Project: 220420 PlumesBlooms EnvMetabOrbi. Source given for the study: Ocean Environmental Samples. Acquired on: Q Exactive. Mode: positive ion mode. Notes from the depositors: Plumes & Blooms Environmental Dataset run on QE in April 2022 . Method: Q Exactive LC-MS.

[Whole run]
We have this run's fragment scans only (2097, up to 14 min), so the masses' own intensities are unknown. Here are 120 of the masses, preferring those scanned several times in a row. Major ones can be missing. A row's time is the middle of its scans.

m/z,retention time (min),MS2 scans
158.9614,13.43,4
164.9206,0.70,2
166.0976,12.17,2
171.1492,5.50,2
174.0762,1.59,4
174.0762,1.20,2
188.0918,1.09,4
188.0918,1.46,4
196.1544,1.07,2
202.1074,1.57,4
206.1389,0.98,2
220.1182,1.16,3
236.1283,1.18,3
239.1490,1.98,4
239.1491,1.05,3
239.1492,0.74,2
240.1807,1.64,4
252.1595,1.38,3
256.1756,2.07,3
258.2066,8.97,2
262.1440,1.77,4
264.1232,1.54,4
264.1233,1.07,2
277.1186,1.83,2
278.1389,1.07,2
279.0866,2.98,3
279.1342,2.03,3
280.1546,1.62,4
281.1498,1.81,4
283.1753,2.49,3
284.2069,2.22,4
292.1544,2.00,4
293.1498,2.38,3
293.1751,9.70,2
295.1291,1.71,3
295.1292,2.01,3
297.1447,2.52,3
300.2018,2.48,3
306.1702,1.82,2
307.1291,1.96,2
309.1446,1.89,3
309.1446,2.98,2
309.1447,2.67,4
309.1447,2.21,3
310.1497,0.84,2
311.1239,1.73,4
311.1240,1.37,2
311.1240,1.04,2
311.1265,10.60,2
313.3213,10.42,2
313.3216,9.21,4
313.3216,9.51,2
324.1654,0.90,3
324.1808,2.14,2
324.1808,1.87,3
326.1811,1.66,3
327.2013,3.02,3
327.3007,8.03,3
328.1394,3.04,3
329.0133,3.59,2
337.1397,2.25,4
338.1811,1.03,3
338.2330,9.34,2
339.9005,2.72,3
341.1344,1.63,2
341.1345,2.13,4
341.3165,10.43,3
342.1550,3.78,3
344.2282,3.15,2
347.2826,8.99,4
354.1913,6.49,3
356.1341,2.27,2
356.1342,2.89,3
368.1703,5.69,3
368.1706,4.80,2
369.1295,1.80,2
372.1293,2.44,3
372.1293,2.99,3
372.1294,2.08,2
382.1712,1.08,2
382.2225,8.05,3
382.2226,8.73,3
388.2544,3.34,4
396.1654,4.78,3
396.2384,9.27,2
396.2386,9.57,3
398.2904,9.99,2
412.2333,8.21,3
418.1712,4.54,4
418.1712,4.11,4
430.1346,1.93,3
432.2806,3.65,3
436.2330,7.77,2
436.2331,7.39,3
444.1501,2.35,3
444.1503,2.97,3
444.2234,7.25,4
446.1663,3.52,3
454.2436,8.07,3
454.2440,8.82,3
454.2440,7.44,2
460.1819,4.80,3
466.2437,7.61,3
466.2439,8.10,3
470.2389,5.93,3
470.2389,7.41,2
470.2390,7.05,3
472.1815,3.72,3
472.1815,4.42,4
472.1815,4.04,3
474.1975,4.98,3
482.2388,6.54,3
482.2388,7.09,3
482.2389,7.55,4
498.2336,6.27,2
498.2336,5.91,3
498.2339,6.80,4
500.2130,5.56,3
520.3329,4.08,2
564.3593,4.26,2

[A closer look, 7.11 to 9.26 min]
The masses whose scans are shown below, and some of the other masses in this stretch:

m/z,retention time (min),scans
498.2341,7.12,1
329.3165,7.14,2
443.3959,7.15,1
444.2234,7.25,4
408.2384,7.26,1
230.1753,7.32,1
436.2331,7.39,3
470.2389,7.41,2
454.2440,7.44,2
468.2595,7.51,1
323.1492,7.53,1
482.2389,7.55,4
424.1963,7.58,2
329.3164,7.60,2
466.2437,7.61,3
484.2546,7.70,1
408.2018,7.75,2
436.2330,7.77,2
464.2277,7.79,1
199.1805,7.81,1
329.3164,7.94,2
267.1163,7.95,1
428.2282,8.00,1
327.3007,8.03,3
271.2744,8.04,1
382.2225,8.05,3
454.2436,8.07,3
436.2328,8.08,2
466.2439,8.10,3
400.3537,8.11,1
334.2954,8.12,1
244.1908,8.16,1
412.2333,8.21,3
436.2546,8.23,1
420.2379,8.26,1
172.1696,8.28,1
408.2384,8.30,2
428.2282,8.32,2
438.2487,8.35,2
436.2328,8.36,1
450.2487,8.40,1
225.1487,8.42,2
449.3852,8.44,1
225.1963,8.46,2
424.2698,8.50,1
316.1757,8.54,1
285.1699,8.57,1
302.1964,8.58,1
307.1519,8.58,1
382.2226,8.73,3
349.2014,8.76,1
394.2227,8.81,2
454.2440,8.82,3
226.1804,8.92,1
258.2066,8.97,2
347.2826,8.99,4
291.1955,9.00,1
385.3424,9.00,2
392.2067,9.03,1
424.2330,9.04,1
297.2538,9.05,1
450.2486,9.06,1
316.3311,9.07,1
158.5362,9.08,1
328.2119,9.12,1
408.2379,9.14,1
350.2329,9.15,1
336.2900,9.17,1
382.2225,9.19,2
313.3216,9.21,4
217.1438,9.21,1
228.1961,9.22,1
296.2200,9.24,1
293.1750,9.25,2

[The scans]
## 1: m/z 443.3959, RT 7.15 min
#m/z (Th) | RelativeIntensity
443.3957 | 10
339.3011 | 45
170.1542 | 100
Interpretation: By mass alone: 170.1542 C10H20NO+. Tentative formulas, best first: C24H51N4O3+ 0.23.

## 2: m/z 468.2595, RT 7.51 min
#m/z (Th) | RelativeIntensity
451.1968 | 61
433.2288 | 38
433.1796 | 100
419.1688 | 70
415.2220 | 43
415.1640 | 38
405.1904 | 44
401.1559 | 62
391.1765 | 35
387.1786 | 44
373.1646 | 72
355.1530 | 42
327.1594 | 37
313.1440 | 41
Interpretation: Composition C24H38NO8+; not identified further.

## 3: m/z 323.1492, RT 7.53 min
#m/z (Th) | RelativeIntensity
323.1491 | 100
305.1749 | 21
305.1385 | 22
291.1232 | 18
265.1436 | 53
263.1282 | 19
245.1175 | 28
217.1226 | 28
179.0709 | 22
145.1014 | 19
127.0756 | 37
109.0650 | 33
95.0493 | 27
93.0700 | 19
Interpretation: Composition C17H23O6+; not identified further. Confidence 1.00.
Fragment ions: 93.0700 C7H9+; 95.0493 C6H7O+; 109.0650 C7H9O+; 127.0756 C7H11O2+; 145.1014 C11H13+; 179.0709 C10H11O3+; 217.1226 C14H17O2+; 245.1175 C15H17O3+ loss of C2H6O3; 263.1282 C15H19O4+ loss of C2H4O2; 265.1436 C15H21O4+ loss of C2H2O2; 291.1232 C16H19O5+ loss of CH4O; 305.1385 C17H21O5+ loss of H2O; 323.1491 precursor

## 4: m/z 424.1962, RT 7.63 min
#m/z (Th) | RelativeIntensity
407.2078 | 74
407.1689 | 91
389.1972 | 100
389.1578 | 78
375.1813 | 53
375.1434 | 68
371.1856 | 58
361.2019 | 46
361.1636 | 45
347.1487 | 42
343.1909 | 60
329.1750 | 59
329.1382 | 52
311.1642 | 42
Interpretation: Likely formula C21H26O8 ([M+NH4]+, ion C21H30NO8+). Confidence 0.89.
Fragment ions: 311.1642 C20H23O3+; 329.1382 C19H21O5+; 329.1750 C20H25O4+ loss of CH5NO4; 347.1487 C19H23O6+ loss of C2H7NO2; 375.1434 C20H23O7+

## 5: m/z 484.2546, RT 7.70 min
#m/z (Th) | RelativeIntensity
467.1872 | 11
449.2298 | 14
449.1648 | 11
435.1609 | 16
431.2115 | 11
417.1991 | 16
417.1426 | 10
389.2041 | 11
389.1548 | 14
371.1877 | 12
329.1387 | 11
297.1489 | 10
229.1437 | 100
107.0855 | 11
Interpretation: Likely formula C24H34O9 ([M+NH4]+, ion C24H38NO9+). Confidence 0.92.
Fragment ions: 107.0855 C8H11+; 229.1437 C12H21O4+; 389.2041 C18H31NO8+•; 417.1991 C19H31NO9+•

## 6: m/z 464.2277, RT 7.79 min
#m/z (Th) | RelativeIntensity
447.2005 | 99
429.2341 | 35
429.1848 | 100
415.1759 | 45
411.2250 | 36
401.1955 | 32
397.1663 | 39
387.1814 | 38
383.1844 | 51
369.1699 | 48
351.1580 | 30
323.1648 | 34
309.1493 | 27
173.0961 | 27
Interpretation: Composition C24H34NO8+; not identified further. Confidence 0.98.
Fragment ions: 173.0961 C12H13O+; 323.1648 C21H23O3+; 369.1699 C22H25O5+; 383.1844 C23H27O5+; 387.1814 C22H27O6+ loss of C2H7NO2; 401.1955 C23H29O6+ loss of CH5NO2; 411.2250 C21H33NO7+•; 415.1759 C23H27O7+; 447.2005 C24H31O8+ loss of NH3

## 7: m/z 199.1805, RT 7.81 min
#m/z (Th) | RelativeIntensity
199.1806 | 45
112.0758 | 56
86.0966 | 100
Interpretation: Composition C11H23N2O+; not identified further. Confidence 0.99.
Fragment ions: 86.0966 C5H12N+; 112.0758 C6H10NO+ loss of C5H13N; 199.1806 precursor

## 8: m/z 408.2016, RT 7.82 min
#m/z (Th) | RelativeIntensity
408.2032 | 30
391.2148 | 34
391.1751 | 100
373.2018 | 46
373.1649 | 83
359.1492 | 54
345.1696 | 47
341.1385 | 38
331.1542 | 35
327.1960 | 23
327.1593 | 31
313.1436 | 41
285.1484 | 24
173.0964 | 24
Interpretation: Likely formula C21H26O7 ([M+NH4]+, ion C21H30NO7+). Confidence 0.94.
Fragment ions: 173.0964 C12H13O+; 285.1484 C18H21O3+; 313.1436 C19H21O4+; 327.1593 C20H23O4+; 331.1542 C19H23O5+ loss of C2H7NO2; 341.1385 C20H21O5+; 345.1696 C20H25O5+ loss of CH5NO2; 359.1492 C20H23O6+; 373.1649 C21H25O6+ loss of H2O + NH3; 391.1751 C21H27O7+ loss of NH3; 408.2032 precursor

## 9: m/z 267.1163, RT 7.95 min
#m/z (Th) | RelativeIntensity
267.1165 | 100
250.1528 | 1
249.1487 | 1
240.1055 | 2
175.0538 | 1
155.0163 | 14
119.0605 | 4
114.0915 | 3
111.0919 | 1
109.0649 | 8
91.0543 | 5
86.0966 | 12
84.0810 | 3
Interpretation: Likely formula C13H18N2O2S ([M+H]+, ion C13H19N2O2S+). Confidence 0.98. Class: Benzene and substituted derivatives.
Fragment ions: 84.0810 C5H10N+; 86.0966 C5H12N+; 91.0543 C7H7+; 109.0649 C7H9O+; 111.0919 C6H11N2+; 114.0915 C6H12NO+; 119.0605 C7H7N2+; 155.0163 C7H7O2S+; 175.0538 C6H11N2O2S+ loss of C7H8; 240.1055 C12H18NO2S+ loss of HCN; 267.1165 precursor
Structure candidates for C13H18N2O2S [M+H]+, most likely first: 0.13 Cc1ccc(S(=O)(=O)N=CN2CCCCC2)cc1; 0.87 something else

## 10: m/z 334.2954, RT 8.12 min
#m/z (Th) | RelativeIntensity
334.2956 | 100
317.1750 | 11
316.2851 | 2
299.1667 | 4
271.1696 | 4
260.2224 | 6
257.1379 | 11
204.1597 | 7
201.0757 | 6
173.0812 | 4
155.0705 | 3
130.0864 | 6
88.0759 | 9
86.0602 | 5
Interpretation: Ion formula probably C18H40NO4+.

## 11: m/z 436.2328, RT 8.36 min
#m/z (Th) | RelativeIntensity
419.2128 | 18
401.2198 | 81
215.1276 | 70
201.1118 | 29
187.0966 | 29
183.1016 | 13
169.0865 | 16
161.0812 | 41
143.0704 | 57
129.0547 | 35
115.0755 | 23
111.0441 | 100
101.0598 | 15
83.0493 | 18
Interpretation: Composition C23H34NO7+; not identified further. Confidence 0.99.
Fragment ions: 83.0493 C5H7O+; 101.0598 C5H9O2+; 111.0441 C6H7O2+; 115.0755 C6H11O2+; 129.0547 C6H9O3+; 143.0704 C7H11O3+; 161.0812 C7H13O4+; 169.0865 C9H13O3+; 183.1016 C10H15O3+; 187.0966 C9H15O4+; 201.1118 C10H17O4+; 215.1276 C11H19O4+; 401.2198 C23H31NO5+•

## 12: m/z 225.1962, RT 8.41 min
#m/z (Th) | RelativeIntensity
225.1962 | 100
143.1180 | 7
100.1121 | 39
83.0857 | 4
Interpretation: [M+H]+ of C13H24N2O: Dicyclohexylurea, O=C(NC1CCCCC1)NC1CCCCC1. Confidence 0.98. Class: Organic carbonic acids and derivatives.
Fragment ions: 83.0857 C6H11+; 100.1121 C6H14N+; 143.1180 C7H15N2O+ loss of C6H10; 225.1962 precursor
Structure candidates for C13H24N2O [M+H]+, most likely first: 0.98 Dicyclohexylurea, O=C(NC1CCCCC1)NC1CCCCC1; 0.02 something else

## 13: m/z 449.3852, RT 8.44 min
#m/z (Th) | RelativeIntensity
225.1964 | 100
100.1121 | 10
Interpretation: Elutes with scan 12, and the two masses fit one molecule, C13H24N2O, as [M+H]+ there and [2M+H]+ here. The ion is then C26H49N4O2+.
Fragment ions: 100.1121 C6H14N+; 225.1964 C13H25N2O+

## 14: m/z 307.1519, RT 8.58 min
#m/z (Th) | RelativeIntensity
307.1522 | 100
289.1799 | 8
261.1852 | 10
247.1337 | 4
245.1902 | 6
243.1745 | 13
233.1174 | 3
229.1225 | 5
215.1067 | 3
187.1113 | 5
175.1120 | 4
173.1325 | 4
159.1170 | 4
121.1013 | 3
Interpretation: Ion formula probably C15H24NaO5+. This spectrum alone may not be enough to confirm it. Confidence 0.67.
Fragment ions: 121.1013 C9H13+; 159.1170 C12H15+; 173.1325 C13H17+; 175.1120 C12H15O+; 187.1113 C13H15O+; 215.1067 C14H15O2+; 229.1225 C15H17O2+; 233.1174 C14H17O3+; 247.1337 C15H19O3+; 307.1522 precursor

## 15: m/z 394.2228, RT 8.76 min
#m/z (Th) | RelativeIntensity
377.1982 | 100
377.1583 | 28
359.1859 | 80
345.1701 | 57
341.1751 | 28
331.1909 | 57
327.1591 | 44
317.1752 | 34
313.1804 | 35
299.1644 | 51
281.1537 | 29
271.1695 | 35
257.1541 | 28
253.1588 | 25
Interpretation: Likely formula C21H28O6 ([M+NH4]+, ion C21H32NO6+). Confidence 0.98.
Fragment ions: 253.1588 C18H21O+; 257.1541 C17H21O2+; 271.1695 C18H23O2+; 281.1537 C19H21O2+; 299.1644 C19H23O3+; 313.1804 C20H25O3+; 317.1752 C19H25O4+ loss of C2H7NO2; 327.1591 C20H23O4+; 331.1909 C20H27O4+ loss of CH5NO2; 341.1751 C21H25O4+ loss of 2 H2O + NH3; 345.1701 C20H25O5+; 359.1859 C21H27O5+ loss of H2O + NH3

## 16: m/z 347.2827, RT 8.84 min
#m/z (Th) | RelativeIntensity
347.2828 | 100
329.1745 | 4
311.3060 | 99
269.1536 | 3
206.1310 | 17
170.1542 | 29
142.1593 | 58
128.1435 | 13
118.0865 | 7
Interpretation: Losses from the precursor: HCl to 311.3060. By mass alone: 170.1542 C10H20NO+, 142.1593 C9H20N+, 128.1435 C8H18N+, 118.0865 C5H12NO2+.

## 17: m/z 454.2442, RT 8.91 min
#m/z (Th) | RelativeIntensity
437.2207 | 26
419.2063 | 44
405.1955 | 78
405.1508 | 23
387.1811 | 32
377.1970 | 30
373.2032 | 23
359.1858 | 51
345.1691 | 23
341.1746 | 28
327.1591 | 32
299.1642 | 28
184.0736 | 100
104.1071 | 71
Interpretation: Losses from the precursor: H2O + NH3 to 419.2063. By mass alone: 104.1071 C5H14NO+. Often a marker: 104.1071 (choline); isomers are possible.

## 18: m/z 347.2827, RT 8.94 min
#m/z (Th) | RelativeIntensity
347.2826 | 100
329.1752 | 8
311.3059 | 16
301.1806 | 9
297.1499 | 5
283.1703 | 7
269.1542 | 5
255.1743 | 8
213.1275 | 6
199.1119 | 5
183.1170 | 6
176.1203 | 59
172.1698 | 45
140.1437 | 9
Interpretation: Losses from the precursor: HCl to 311.3059. By mass alone: 172.1698 C10H22NO+, 140.1437 C9H18N+.

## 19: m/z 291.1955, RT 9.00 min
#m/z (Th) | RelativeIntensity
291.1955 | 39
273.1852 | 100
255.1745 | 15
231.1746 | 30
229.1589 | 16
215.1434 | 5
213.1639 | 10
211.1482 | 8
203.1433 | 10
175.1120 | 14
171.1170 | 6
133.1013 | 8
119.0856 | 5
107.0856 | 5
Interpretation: Likely formula C18H26O3 ([M+H]+, ion C18H27O3+). Confidence 0.97.
Fragment ions: 107.0856 C8H11+; 119.0856 C9H11+; 133.1013 C10H13+; 171.1170 C13H15+; 175.1120 C12H15O+; 203.1433 C14H19O+ loss of C4H8O2; 211.1482 C16H19+; 213.1639 C16H21+ loss of C2H6O3; 215.1434 C15H19O+ loss of C3H8O2; 229.1589 C16H21O+ loss of C2H6O2; 231.1746 C16H23O+ loss of C2H4O2; 255.1745 C18H23O+ loss of 2 H2O; 273.1852 C18H25O2+ loss of H2O; 291.1955 precursor

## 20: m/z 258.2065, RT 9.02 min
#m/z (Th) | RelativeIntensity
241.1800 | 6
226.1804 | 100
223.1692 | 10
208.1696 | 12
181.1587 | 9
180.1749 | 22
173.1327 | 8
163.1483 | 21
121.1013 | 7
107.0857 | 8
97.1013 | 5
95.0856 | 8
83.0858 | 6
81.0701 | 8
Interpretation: Composition C14H28NO3+; not identified further. Confidence 1.00. Class: Fatty Acyls.
Fragment ions: 81.0701 C6H9+; 83.0858 C6H11+; 95.0856 C7H11+; 97.1013 C7H13+; 107.0857 C8H11+; 121.1013 C9H13+; 163.1483 C12H19+; 173.1327 C13H17+; 180.1749 C12H22N+ loss of C2H6O3; 181.1587 C12H21O+ loss of C2H7NO2; 208.1696 C13H22NO+; 223.1692 C14H23O2+ loss of H2O + NH3; 226.1804 C13H24NO2+ loss of CH4O; 241.1800 C14H25O3+ loss of NH3

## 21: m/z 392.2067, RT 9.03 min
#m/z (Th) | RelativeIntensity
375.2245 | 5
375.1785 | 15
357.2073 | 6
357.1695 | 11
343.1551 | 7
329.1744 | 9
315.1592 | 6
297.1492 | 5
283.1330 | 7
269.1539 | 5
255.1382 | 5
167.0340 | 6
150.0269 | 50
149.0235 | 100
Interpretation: Likely formula C21H26O6 ([M+NH4]+, ion C21H30NO6+). Confidence 0.95.
Fragment ions: 149.0235 C8H5O3+; 167.0340 C8H7O4+; 255.1382 C17H19O2+; 269.1539 C18H21O2+; 283.1330 C18H19O3+; 297.1492 C19H21O3+; 315.1592 C19H23O4+ loss of C2H7NO2; 329.1744 C20H25O4+ loss of CH5NO2; 343.1551 C20H23O5+; 357.1695 C21H25O5+ loss of H2O + NH3

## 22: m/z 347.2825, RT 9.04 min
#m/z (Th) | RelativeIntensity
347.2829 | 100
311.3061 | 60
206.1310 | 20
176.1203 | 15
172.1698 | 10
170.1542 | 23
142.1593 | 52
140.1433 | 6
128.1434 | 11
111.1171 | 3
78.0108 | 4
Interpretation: Losses from the precursor: HCl to 311.3061. By mass alone: 172.1698 C10H22NO+, 170.1542 C10H20NO+, 142.1593 C9H20N+, 140.1433 C9H18N+, 128.1434 C8H18N+, 111.1171 C8H15+.

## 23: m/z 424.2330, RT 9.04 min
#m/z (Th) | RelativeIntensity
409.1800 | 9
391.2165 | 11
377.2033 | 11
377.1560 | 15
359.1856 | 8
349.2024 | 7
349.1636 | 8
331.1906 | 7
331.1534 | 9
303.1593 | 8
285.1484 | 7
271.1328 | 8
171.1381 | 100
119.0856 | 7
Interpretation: Ion formula probably C22H34NO7+. Confidence 0.89.
Fragment ions: 119.0856 C9H11+; 171.1381 C10H19O2+; 303.1593 C18H23O4+; 331.1534 C19H23O5+; 331.1906 C20H27O4+ loss of C2H7NO3; 349.2024 C20H29O5+ loss of C2H5NO2; 359.1856 C21H27O5+

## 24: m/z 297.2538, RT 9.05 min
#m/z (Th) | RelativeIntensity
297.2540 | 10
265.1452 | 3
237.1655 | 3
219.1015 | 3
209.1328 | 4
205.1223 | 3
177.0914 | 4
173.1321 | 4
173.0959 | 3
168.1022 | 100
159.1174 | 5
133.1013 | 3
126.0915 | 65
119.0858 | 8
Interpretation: Likely formula C17H32N2O2 ([M+H]+, ion C17H33N2O2+). Confidence 0.90.
Fragment ions: 119.0858 C9H11+; 126.0915 C7H12NO+; 159.1174 C12H15+; 168.1022 C9H14NO2+; 297.2540 precursor

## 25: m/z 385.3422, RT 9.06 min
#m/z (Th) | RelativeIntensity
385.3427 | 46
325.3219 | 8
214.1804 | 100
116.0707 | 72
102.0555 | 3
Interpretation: Likely formula C22H44N2O3 ([M+H]+, ion C22H45N2O3+). Confidence 0.99. Class: Organonitrogen compounds.
Fragment ions: 116.0707 C5H10NO2+; 214.1804 C12H24NO2+; 325.3219 C20H41N2O+ loss of C2H4O2; 385.3427 precursor

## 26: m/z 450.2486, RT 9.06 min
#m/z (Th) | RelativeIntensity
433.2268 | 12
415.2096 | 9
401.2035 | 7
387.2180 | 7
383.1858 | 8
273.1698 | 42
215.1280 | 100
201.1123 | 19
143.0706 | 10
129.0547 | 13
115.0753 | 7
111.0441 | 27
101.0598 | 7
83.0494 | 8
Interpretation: Likely formula C24H32O7 ([M+NH4]+, ion C24H36NO7+). Confidence 0.93.
Fragment ions: 83.0494 C5H7O+; 101.0598 C5H9O2+; 111.0441 C6H7O2+; 115.0753 C6H11O2+; 129.0547 C6H9O3+; 143.0706 C7H11O3+; 201.1123 C10H17O4+; 215.1280 C11H19O4+; 273.1698 C14H25O5+; 383.1858 C23H27O5+; 387.2180 C23H31O5+ loss of CH5NO2

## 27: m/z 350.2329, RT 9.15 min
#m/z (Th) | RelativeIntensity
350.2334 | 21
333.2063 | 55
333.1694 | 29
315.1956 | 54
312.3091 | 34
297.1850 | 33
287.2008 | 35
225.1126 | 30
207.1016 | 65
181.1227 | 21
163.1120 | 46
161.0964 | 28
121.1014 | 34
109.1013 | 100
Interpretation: Composition C20H32NO4+; not identified further. Confidence 1.00.
Fragment ions: 109.1013 C8H13+; 121.1014 C9H13+; 161.0964 C11H13O+; 163.1120 C11H15O+; 181.1227 C11H17O2+; 207.1016 C12H15O3+; 225.1126 C12H17O4+; 287.2008 C19H27O2+ loss of CH5NO2; 297.1850 C20H25O2+ loss of 2 H2O + NH3; 315.1956 C20H27O3+ loss of H2O + NH3; 333.2063 C20H29O4+ loss of NH3; 350.2334 precursor

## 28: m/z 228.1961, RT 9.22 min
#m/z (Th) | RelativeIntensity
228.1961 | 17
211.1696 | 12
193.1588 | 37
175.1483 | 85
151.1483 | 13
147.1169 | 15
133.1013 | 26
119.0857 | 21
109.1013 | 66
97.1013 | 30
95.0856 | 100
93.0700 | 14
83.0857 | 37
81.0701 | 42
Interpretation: Composition C13H26NO2+; not identified further. Confidence 1.00. Class: Fatty Acyls.
Fragment ions: 81.0701 C6H9+; 83.0857 C6H11+; 93.0700 C7H9+; 95.0856 C7H11+; 97.1013 C7H13+; 109.1013 C8H13+; 119.0857 C9H11+; 133.1013 C10H13+; 147.1169 C11H15+; 151.1483 C11H19+ loss of C2H7NO2; 175.1483 C13H19+ loss of 2 H2O + NH3; 193.1588 C13H21O+ loss of H2O + NH3; 211.1696 C13H23O2+ loss of NH3; 228.1961 precursor

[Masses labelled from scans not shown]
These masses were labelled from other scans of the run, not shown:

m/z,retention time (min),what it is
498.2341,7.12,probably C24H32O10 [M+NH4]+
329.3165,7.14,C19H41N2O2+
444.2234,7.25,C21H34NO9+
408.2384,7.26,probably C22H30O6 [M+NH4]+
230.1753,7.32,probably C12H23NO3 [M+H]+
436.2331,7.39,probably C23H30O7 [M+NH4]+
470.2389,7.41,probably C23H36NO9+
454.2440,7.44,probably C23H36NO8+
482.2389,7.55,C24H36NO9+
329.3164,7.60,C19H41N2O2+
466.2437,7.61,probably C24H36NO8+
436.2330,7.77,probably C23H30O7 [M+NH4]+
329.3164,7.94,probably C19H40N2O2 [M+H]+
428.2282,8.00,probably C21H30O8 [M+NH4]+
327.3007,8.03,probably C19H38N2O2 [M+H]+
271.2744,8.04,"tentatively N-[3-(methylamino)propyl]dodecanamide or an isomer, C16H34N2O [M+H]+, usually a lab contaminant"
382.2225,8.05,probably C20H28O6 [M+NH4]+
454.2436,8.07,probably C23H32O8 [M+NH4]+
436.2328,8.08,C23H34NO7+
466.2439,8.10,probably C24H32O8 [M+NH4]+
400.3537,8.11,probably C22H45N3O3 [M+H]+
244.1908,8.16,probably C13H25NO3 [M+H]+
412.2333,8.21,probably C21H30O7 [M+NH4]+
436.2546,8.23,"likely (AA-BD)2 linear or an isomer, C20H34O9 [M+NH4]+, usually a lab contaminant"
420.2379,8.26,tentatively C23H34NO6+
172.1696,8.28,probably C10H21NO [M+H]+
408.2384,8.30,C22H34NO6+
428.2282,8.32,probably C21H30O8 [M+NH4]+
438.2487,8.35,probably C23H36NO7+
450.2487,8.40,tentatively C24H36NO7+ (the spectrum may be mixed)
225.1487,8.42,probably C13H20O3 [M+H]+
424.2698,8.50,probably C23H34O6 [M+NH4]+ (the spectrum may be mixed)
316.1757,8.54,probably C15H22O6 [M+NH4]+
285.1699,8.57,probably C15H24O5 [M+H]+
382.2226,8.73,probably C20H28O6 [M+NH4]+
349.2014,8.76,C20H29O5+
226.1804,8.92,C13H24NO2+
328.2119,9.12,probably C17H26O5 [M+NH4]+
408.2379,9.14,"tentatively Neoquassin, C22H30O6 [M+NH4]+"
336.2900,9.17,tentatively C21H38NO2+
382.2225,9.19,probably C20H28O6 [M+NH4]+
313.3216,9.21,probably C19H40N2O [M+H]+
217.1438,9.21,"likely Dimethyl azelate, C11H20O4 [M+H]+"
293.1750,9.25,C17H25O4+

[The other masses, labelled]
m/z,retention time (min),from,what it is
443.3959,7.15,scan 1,unassigned
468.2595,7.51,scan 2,probably C24H38NO8+
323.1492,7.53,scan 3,C17H23O6+
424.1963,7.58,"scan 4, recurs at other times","probably C21H26O8 [M+NH4]+ (perhaps background, or a peak's tail)"
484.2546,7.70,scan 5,probably C24H34O9 [M+NH4]+
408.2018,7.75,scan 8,probably C21H26O7 [M+NH4]+
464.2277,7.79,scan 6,C24H34NO8+
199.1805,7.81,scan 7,C11H23N2O+
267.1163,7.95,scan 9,probably C13H18N2O2S [M+H]+
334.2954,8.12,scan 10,tentatively C18H40NO4+
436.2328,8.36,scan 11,C23H34NO7+
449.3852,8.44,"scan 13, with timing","probably [2M+H]+ of the molecule that gives 225.1963 (Dicyclohexylurea), usually a lab contaminant"
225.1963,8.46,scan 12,"Dicyclohexylurea, C13H24N2O [M+H]+, usually a lab contaminant"
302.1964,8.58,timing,probably [M+NH4]+ of the molecule that gives 285.1699 (C15H24O5)
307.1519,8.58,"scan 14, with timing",probably [M+Na]+ of the molecule that gives 285.1699 (C15H24O5)
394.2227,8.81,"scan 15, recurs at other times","probably C21H28O6 [M+NH4]+ (perhaps background, or a peak's tail)"
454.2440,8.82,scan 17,unassigned
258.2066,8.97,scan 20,C14H28NO3+
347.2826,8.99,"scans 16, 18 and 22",unassigned
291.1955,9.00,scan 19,probably C18H26O3 [M+H]+
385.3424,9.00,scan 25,probably C22H44N2O3 [M+H]+
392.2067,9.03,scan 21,probably C21H26O6 [M+NH4]+
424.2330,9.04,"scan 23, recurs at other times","tentatively C22H34NO7+ (perhaps background, or a peak's tail)"
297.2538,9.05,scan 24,probably C17H32N2O2 [M+H]+
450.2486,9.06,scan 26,probably C24H32O7 [M+NH4]+
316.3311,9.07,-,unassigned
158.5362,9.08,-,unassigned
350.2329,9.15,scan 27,C20H32NO4+
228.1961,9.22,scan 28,C13H26NO2+
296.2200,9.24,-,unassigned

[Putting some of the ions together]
- At 8.46 min, 2 masses probably come from one molecule, Dicyclohexylurea (C13H24N2O), usually a lab contaminant: 225.1963 [M+H]+ and 449.3852 [2M+H]+.
- At 8.57 min, 3 masses probably come from one molecule, C15H24O5: 285.1699 [M+H]+, 307.1519 [M+Na]+ and 302.1964 [M+NH4]+.